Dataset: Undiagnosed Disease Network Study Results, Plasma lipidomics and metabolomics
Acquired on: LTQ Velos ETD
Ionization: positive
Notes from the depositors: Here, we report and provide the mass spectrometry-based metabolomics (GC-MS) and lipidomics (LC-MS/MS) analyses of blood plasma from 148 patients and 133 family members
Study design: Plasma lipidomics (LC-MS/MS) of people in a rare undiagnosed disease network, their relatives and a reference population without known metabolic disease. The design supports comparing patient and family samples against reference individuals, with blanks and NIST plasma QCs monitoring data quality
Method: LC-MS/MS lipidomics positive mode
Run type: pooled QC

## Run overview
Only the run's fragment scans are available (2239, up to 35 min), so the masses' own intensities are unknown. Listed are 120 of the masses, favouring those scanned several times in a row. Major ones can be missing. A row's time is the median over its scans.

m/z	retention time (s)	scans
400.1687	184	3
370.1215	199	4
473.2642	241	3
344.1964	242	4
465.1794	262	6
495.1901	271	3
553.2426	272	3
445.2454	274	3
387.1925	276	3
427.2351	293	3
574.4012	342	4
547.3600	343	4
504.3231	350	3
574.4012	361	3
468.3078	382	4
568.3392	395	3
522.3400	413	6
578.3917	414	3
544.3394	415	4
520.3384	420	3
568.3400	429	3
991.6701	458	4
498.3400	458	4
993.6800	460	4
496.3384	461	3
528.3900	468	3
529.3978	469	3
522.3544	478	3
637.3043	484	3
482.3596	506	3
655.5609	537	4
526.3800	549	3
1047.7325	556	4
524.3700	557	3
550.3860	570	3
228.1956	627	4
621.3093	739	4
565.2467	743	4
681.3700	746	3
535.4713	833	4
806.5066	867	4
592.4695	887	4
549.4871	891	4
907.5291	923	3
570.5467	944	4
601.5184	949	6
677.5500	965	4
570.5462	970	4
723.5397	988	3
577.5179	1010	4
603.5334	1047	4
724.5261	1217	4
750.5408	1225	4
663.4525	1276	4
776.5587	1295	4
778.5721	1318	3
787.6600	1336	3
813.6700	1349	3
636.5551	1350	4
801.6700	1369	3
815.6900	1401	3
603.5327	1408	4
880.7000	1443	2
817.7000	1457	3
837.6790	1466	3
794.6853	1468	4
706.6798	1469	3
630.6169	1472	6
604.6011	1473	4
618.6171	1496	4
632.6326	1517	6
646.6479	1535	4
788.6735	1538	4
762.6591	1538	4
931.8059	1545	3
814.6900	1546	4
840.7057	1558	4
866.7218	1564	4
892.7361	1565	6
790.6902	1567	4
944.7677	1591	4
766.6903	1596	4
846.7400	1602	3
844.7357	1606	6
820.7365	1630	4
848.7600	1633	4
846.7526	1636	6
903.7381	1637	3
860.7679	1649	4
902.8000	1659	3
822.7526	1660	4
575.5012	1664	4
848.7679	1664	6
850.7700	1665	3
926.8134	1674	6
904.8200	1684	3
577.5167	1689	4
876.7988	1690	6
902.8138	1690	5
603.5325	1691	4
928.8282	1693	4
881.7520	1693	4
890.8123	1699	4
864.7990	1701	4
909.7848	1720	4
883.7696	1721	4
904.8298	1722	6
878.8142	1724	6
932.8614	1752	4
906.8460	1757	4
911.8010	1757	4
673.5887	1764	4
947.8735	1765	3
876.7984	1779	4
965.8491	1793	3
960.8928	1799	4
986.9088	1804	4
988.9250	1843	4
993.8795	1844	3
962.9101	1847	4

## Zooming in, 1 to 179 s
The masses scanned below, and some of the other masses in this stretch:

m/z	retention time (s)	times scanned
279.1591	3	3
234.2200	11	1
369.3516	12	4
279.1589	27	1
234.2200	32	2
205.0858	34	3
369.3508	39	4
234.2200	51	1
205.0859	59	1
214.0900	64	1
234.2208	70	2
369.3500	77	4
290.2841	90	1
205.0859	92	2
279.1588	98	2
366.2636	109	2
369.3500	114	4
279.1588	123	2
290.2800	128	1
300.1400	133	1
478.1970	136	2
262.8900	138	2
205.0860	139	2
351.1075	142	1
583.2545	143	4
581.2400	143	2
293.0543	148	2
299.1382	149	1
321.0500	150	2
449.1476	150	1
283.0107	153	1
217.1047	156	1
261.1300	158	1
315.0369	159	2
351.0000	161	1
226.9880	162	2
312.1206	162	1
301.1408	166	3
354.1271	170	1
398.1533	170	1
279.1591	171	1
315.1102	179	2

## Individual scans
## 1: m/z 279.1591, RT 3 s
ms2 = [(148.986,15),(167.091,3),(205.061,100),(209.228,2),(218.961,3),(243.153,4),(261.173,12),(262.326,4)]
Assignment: Composition C16H23O4+; not identified further. A better scan would help confirm this. Some main peaks are unassigned, so the spectrum may be mixed.

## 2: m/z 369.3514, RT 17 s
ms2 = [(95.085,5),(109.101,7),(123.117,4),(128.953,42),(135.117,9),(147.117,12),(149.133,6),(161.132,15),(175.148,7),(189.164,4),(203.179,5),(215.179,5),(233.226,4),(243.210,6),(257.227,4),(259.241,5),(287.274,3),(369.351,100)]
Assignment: Tentatively Cholesterol, CC(C)CCCC(C)C1CCC2C3CC=C4CC(O)CCC4(C)C3CCC12C (C27H46O, [M+H-H2O]+). Confidence 0.59. Class: Steroids and steroid derivatives.
Candidates for C27H46O [M+H-H2O]+, with the chance of each: Cholesterol, CC(C)CCCC(C)C1CCC2C3CC=C4CC(O)CCC4(C)C3CCC12C: 0.59; not listed: 0.41
Peak assignments: m/z 95.085 C7H11+; m/z 109.101 C8H13+; m/z 123.117 C9H15+; m/z 135.117 C10H15+; m/z 147.117 C11H15+; m/z 149.133 C11H17+; m/z 161.132 C12H17+; m/z 175.148 C13H19+; m/z 189.164 C14H21+; m/z 203.179 C15H23+; m/z 215.179 C16H23+; m/z 233.226 C17H29+; m/z 243.210 C18H27+; m/z 257.227 C19H29+; m/z 259.241 C19H31+; m/z 287.274 C21H35+ loss of C6H10; m/z 369.351 precursor

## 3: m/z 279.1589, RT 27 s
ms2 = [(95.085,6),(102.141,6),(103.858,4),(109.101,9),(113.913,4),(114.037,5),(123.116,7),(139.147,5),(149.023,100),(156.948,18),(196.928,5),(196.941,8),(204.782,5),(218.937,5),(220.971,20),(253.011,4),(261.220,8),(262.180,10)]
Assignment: Likely formula C16H22O4 ([M+H]+, ion C16H23O4+). Confidence 0.91. Class: Benzene and substituted derivatives.
Peak assignments: m/z 95.085 C7H11+; m/z 109.101 C8H13+; m/z 123.116 C9H15+; m/z 139.147 C10H19+; m/z 149.023 C8H5O3+

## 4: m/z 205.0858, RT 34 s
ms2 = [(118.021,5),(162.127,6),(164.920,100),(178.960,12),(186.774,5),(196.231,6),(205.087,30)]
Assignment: Best ion formula, uncertain: C12H13O3+. A better scan would help confirm this.

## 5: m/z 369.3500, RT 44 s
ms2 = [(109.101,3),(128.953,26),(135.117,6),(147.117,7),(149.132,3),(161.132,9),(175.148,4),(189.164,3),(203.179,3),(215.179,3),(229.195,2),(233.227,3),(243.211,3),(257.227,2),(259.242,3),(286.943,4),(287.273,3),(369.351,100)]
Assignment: Tentatively Cholesterol, CC(C)CCCC(C)C1CCC2C3CC=C4CC(O)CCC4(C)C3CCC12C (C27H46O, [M+H-H2O]+). Confidence 0.59. Class: Steroids and steroid derivatives.
Candidates for C27H46O [M+H-H2O]+, with the chance of each: Cholesterol, CC(C)CCCC(C)C1CCC2C3CC=C4CC(O)CCC4(C)C3CCC12C: 0.59; not listed: 0.41
Peak assignments: m/z 109.101 C8H13+; m/z 135.117 C10H15+; m/z 147.117 C11H15+; m/z 149.132 C11H17+; m/z 161.132 C12H17+; m/z 175.148 C13H19+; m/z 189.164 C14H21+; m/z 203.179 C15H23+; m/z 215.179 C16H23+; m/z 229.195 C17H25+; m/z 233.227 C17H29+; m/z 243.211 C18H27+; m/z 257.227 C19H29+; m/z 259.242 C19H31+; m/z 287.273 C21H35+ loss of C6H10; m/z 369.351 precursor

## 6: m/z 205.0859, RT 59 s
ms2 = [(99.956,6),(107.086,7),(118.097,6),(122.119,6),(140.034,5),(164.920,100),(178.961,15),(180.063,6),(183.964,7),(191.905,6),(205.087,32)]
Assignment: Likely inorganic or metal-containing ion. A better scan would help confirm this. Confidence 0.78.

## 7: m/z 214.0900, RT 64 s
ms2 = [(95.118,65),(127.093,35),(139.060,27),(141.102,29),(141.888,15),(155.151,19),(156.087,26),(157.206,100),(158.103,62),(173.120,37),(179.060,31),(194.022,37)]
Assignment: Best ion formula, uncertain: C10H16NO2S+. A better scan would help confirm this. Some main peaks are unassigned, so the spectrum may be mixed.

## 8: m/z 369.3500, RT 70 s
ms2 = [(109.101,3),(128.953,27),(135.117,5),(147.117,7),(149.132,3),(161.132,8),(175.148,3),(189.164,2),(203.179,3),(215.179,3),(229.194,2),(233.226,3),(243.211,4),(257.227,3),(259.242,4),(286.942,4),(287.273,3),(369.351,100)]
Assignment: Tentatively Cholesterol, CC(C)CCCC(C)C1CCC2C3CC=C4CC(O)CCC4(C)C3CCC12C (C27H46O, [M+H-H2O]+). Confidence 0.59. Class: Steroids and steroid derivatives.
Candidates for C27H46O [M+H-H2O]+, with the chance of each: Cholesterol, CC(C)CCCC(C)C1CCC2C3CC=C4CC(O)CCC4(C)C3CCC12C: 0.59; not listed: 0.41
Peak assignments: m/z 109.101 C8H13+; m/z 135.117 C10H15+; m/z 147.117 C11H15+; m/z 149.132 C11H17+; m/z 161.132 C12H17+; m/z 175.148 C13H19+; m/z 189.164 C14H21+; m/z 203.179 C15H23+; m/z 215.179 C16H23+; m/z 229.194 C17H25+; m/z 233.226 C17H29+; m/z 243.211 C18H27+; m/z 257.227 C19H29+; m/z 259.242 C19H31+; m/z 287.273 C21H35+ loss of C6H10; m/z 369.351 precursor

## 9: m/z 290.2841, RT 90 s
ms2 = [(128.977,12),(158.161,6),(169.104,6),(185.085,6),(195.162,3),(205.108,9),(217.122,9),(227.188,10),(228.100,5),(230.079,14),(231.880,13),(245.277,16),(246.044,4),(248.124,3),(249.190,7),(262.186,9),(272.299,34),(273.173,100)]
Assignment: Best ion formula, uncertain: C20H36N+. A better scan would help confirm this. Some main peaks are unassigned, so the spectrum may be mixed.

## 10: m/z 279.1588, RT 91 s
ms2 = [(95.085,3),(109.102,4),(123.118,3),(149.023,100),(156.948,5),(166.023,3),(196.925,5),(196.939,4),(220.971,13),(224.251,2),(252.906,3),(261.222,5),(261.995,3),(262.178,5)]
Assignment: Likely formula C16H22O4 ([M+H]+, ion C16H23O4+). Confidence 0.95. Class: Benzene and substituted derivatives.
Peak assignments: m/z 149.023 C8H5O3+

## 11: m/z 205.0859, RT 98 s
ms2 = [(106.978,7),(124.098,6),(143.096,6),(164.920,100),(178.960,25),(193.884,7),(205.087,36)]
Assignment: Likely inorganic or metal-containing ion. A better scan would help confirm this. Confidence 0.78.

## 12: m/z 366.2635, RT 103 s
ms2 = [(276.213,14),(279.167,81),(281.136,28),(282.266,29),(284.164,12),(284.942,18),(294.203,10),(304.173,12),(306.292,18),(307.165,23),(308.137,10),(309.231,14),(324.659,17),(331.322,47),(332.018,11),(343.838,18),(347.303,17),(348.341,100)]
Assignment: Best ion formula, uncertain: C21H36NO4+. A better scan would help confirm this. Some main peaks are unassigned, so the spectrum may be mixed.

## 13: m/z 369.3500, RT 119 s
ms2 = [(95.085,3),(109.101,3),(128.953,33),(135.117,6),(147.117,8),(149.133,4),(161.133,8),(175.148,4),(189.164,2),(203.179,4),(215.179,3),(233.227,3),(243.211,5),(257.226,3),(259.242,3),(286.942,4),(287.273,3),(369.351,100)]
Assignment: Tentatively Cholesterol, CC(C)CCCC(C)C1CCC2C3CC=C4CC(O)CCC4(C)C3CCC12C (C27H46O, [M+H-H2O]+). Confidence 0.58. Class: Steroids and steroid derivatives.
Candidates for C27H46O [M+H-H2O]+, with the chance of each: Cholesterol, CC(C)CCCC(C)C1CCC2C3CC=C4CC(O)CCC4(C)C3CCC12C: 0.58; not listed: 0.42
Peak assignments: m/z 95.085 C7H11+; m/z 109.101 C8H13+; m/z 135.117 C10H15+; m/z 147.117 C11H15+; m/z 149.133 C11H17+; m/z 161.133 C12H17+; m/z 175.148 C13H19+; m/z 189.164 C14H21+; m/z 203.179 C15H23+; m/z 215.179 C16H23+; m/z 233.227 C17H29+; m/z 243.211 C18H27+; m/z 257.226 C19H29+; m/z 259.242 C19H31+; m/z 287.273 C21H35+ loss of C6H10; m/z 369.351 precursor

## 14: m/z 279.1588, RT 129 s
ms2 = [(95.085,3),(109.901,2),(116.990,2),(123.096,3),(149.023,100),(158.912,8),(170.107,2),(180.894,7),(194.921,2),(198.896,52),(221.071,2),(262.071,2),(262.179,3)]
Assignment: Likely formula C16H22O4 ([M+H]+, ion C16H23O4+). Confidence 0.87. Class: Benzene and substituted derivatives.
Candidates for C16H22O4 [M+H]+, with the chance of each: Dibutyl phthalate, CCCCOC(=O)c1ccccc1C(=O)OCCCC: 0.16; Diisobutyl phthalate, CC(C)COC(=O)c1ccccc1C(=O)OCC(C)C: 0.05; Octyl hydrogen phthalate, CCCCCCCCOC(=O)c1ccccc1C(=O)O: 0.04; not listed: 0.75
Peak assignments: m/z 149.023 C8H5O3+

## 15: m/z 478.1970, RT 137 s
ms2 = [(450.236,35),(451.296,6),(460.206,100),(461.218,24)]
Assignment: Best ion formula, uncertain: C26H28N3O6+. A better scan would help confirm this. Some main peaks are unassigned, so the spectrum may be mixed.

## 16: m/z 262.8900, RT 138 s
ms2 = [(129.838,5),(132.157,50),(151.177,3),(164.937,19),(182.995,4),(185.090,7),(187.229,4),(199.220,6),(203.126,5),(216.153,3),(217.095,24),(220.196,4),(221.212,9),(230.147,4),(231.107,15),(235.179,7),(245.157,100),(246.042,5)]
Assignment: Likely inorganic or metal-containing ion. A better scan would help confirm this. Confidence 0.78.

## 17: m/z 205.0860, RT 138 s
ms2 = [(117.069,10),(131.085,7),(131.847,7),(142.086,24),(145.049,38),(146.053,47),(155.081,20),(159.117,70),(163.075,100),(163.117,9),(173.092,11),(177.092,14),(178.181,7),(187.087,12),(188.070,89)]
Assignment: Composition C12H13O3+; not identified further. A better scan would help confirm this.

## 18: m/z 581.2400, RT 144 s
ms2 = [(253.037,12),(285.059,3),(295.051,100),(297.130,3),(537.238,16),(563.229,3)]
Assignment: Best ion formula, uncertain: C33H33N4O6+. Confidence 0.73. Class: Tetrapyrroles and derivatives. A better scan would help confirm this.

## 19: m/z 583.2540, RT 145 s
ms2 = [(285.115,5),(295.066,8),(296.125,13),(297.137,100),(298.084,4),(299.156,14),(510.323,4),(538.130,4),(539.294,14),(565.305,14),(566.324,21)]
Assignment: Best ion formula, uncertain: C33H35N4O6+. Confidence 0.84.
Peak assignments: m/z 295.066 C11H11N4O6+; m/z 296.125 C13H18N3O5+; m/z 297.137 C21H17N2+

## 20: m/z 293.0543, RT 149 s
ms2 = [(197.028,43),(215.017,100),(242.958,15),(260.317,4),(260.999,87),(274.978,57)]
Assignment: Likely inorganic or metal-containing ion. A better scan would help confirm this. Confidence 0.78.

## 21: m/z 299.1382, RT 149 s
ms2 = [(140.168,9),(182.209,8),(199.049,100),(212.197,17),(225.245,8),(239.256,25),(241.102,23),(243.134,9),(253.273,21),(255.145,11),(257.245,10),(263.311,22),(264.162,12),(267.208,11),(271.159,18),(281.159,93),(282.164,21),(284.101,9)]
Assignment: Best ion formula, uncertain: C17H19N2O3+. A better scan would help confirm this. Some main peaks are unassigned, so the spectrum may be mixed.

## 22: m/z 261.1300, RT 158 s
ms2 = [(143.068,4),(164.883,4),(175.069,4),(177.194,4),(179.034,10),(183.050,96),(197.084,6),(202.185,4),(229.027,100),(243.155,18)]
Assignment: Composition C10H22NaO6+; not identified further. Another ion of the same compound would help confirm this. Some main peaks are unassigned, so the spectrum may be mixed.

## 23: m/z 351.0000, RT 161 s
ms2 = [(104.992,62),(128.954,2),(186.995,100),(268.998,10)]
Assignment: Probably not a sample metabolite as such: salt cluster ion, C8H12O8Na5+. Confidence 0.97.

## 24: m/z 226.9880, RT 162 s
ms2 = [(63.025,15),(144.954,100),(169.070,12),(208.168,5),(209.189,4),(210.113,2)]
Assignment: Likely inorganic or metal-containing ion. A better scan would help confirm this. Confidence 0.78.

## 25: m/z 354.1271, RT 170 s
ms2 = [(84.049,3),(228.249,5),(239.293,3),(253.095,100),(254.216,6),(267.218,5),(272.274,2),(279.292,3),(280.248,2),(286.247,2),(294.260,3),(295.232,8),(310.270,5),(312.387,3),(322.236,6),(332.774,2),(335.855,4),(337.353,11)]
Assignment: Best ion formula, uncertain: C16H21FN3O3S+. A better scan would help confirm this.

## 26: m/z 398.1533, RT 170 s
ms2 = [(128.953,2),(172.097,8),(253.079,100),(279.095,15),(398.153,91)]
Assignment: Likely O=C(O)COCCN1CCN(C2=Nc3ccccc3Sc3ccccc32)CC1 (C21H23N3O3S, [M+H]+). Confidence 0.74. Class: Benzothiazepines.
Candidates for C21H23N3O3S [M+H]+, with the chance of each: O=C(O)COCCN1CCN(C2=Nc3ccccc3Sc3ccccc32)CC1: 0.74; not listed: 0.26
Peak assignments: m/z 172.097 C8H14NO3+; m/z 253.079 C15H13N2S+; m/z 279.095 C17H15N2S+; m/z 398.153 precursor

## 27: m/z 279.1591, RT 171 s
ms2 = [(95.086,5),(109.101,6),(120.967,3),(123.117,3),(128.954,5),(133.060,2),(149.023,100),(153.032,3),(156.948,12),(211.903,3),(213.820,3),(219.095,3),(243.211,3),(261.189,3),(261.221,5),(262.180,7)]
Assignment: Likely formula C16H22O4 ([M+H]+, ion C16H23O4+). Confidence 0.80. Class: Benzene and substituted derivatives. A better scan would help confirm this.
Candidates for C16H22O4 [M+H]+, with the chance of each: Dibutyl phthalate, CCCCOC(=O)c1ccccc1C(=O)OCCCC: 0.29; Octyl hydrogen phthalate, CCCCCCCCOC(=O)c1ccccc1C(=O)O: 0.06; Diisobutyl phthalate, CC(C)COC(=O)c1ccccc1C(=O)OCC(C)C: 0.05; not listed: 0.60
Peak assignments: m/z 95.086 C7H11+; m/z 109.101 C8H13+; m/z 149.023 C8H5O3+

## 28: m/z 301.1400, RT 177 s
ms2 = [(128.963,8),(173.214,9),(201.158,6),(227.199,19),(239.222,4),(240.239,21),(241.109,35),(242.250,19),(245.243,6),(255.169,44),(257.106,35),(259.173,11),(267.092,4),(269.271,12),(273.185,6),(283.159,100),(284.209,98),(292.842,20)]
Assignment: Composition C16H22NaO4+; not identified further. Another ion of the same compound would help confirm this. Some main peaks are unassigned, so the spectrum may be mixed.

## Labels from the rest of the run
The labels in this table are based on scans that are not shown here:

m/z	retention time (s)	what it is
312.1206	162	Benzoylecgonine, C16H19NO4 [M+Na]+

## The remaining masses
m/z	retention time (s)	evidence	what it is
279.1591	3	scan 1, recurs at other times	probably C16H23O4+ (the spectrum may be mixed) (perhaps background, or a peak's tail)
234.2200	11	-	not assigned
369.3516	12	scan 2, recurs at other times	tentatively Cholesterol, C27H46O [M+H-H2O]+ (perhaps background, or a peak's tail)
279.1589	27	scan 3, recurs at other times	probably C16H22O4 [M+H]+ (perhaps background, or a peak's tail)
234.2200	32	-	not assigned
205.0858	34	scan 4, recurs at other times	tentatively C12H13O3+ (perhaps background, or a peak's tail)
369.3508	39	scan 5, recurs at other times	tentatively Cholesterol, C27H46O [M+H-H2O]+ (perhaps background, or a peak's tail)
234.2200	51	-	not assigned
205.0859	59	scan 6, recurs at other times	probably an inorganic or metal-containing ion (perhaps background, or a peak's tail)
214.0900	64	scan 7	tentatively C10H16NO2S+ (the spectrum may be mixed)
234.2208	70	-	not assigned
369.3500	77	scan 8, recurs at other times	tentatively Cholesterol, C27H46O [M+H-H2O]+ (perhaps background, or a peak's tail)
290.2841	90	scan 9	tentatively C20H36N+ (the spectrum may be mixed)
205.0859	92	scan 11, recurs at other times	probably an inorganic or metal-containing ion (perhaps background, or a peak's tail)
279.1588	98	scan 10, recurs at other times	probably C16H22O4 [M+H]+ (perhaps background, or a peak's tail)
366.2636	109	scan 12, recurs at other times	tentatively C21H36NO4+ (the spectrum may be mixed) (perhaps background, or a peak's tail)
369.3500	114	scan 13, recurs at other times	tentatively Cholesterol, C27H46O [M+H-H2O]+ (perhaps background, or a peak's tail)
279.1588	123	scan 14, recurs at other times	probably C16H22O4 [M+H]+ (perhaps background, or a peak's tail)
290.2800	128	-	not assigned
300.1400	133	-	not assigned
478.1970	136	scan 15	tentatively C26H28N3O6+ (the spectrum may be mixed)
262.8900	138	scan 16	probably an inorganic or metal-containing ion
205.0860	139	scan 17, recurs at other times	probably C12H13O3+ (perhaps background, or a peak's tail)
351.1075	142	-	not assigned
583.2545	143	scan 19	tentatively C33H35N4O6+
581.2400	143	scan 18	tentatively C33H33N4O6+
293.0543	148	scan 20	probably an inorganic or metal-containing ion
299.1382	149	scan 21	tentatively C17H19N2O3+ (the spectrum may be mixed)
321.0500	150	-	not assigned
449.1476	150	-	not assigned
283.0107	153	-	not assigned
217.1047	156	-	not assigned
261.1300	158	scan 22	probably C10H22NaO6+ (the spectrum may be mixed)
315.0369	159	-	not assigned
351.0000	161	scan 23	probably a salt cluster ion
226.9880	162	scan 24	probably an inorganic or metal-containing ion
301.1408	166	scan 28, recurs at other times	probably C16H22NaO4+ (the spectrum may be mixed) (perhaps background, or a peak's tail)
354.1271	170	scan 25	tentatively C16H21FN3O3S+
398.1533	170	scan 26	likely O=C(O)COCCN1CCN(C2=Nc3ccccc3Sc3ccccc32)CC1, C21H23N3O3S [M+H]+
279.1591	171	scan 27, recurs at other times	probably C16H22O4 [M+H]+ (perhaps background, or a peak's tail)
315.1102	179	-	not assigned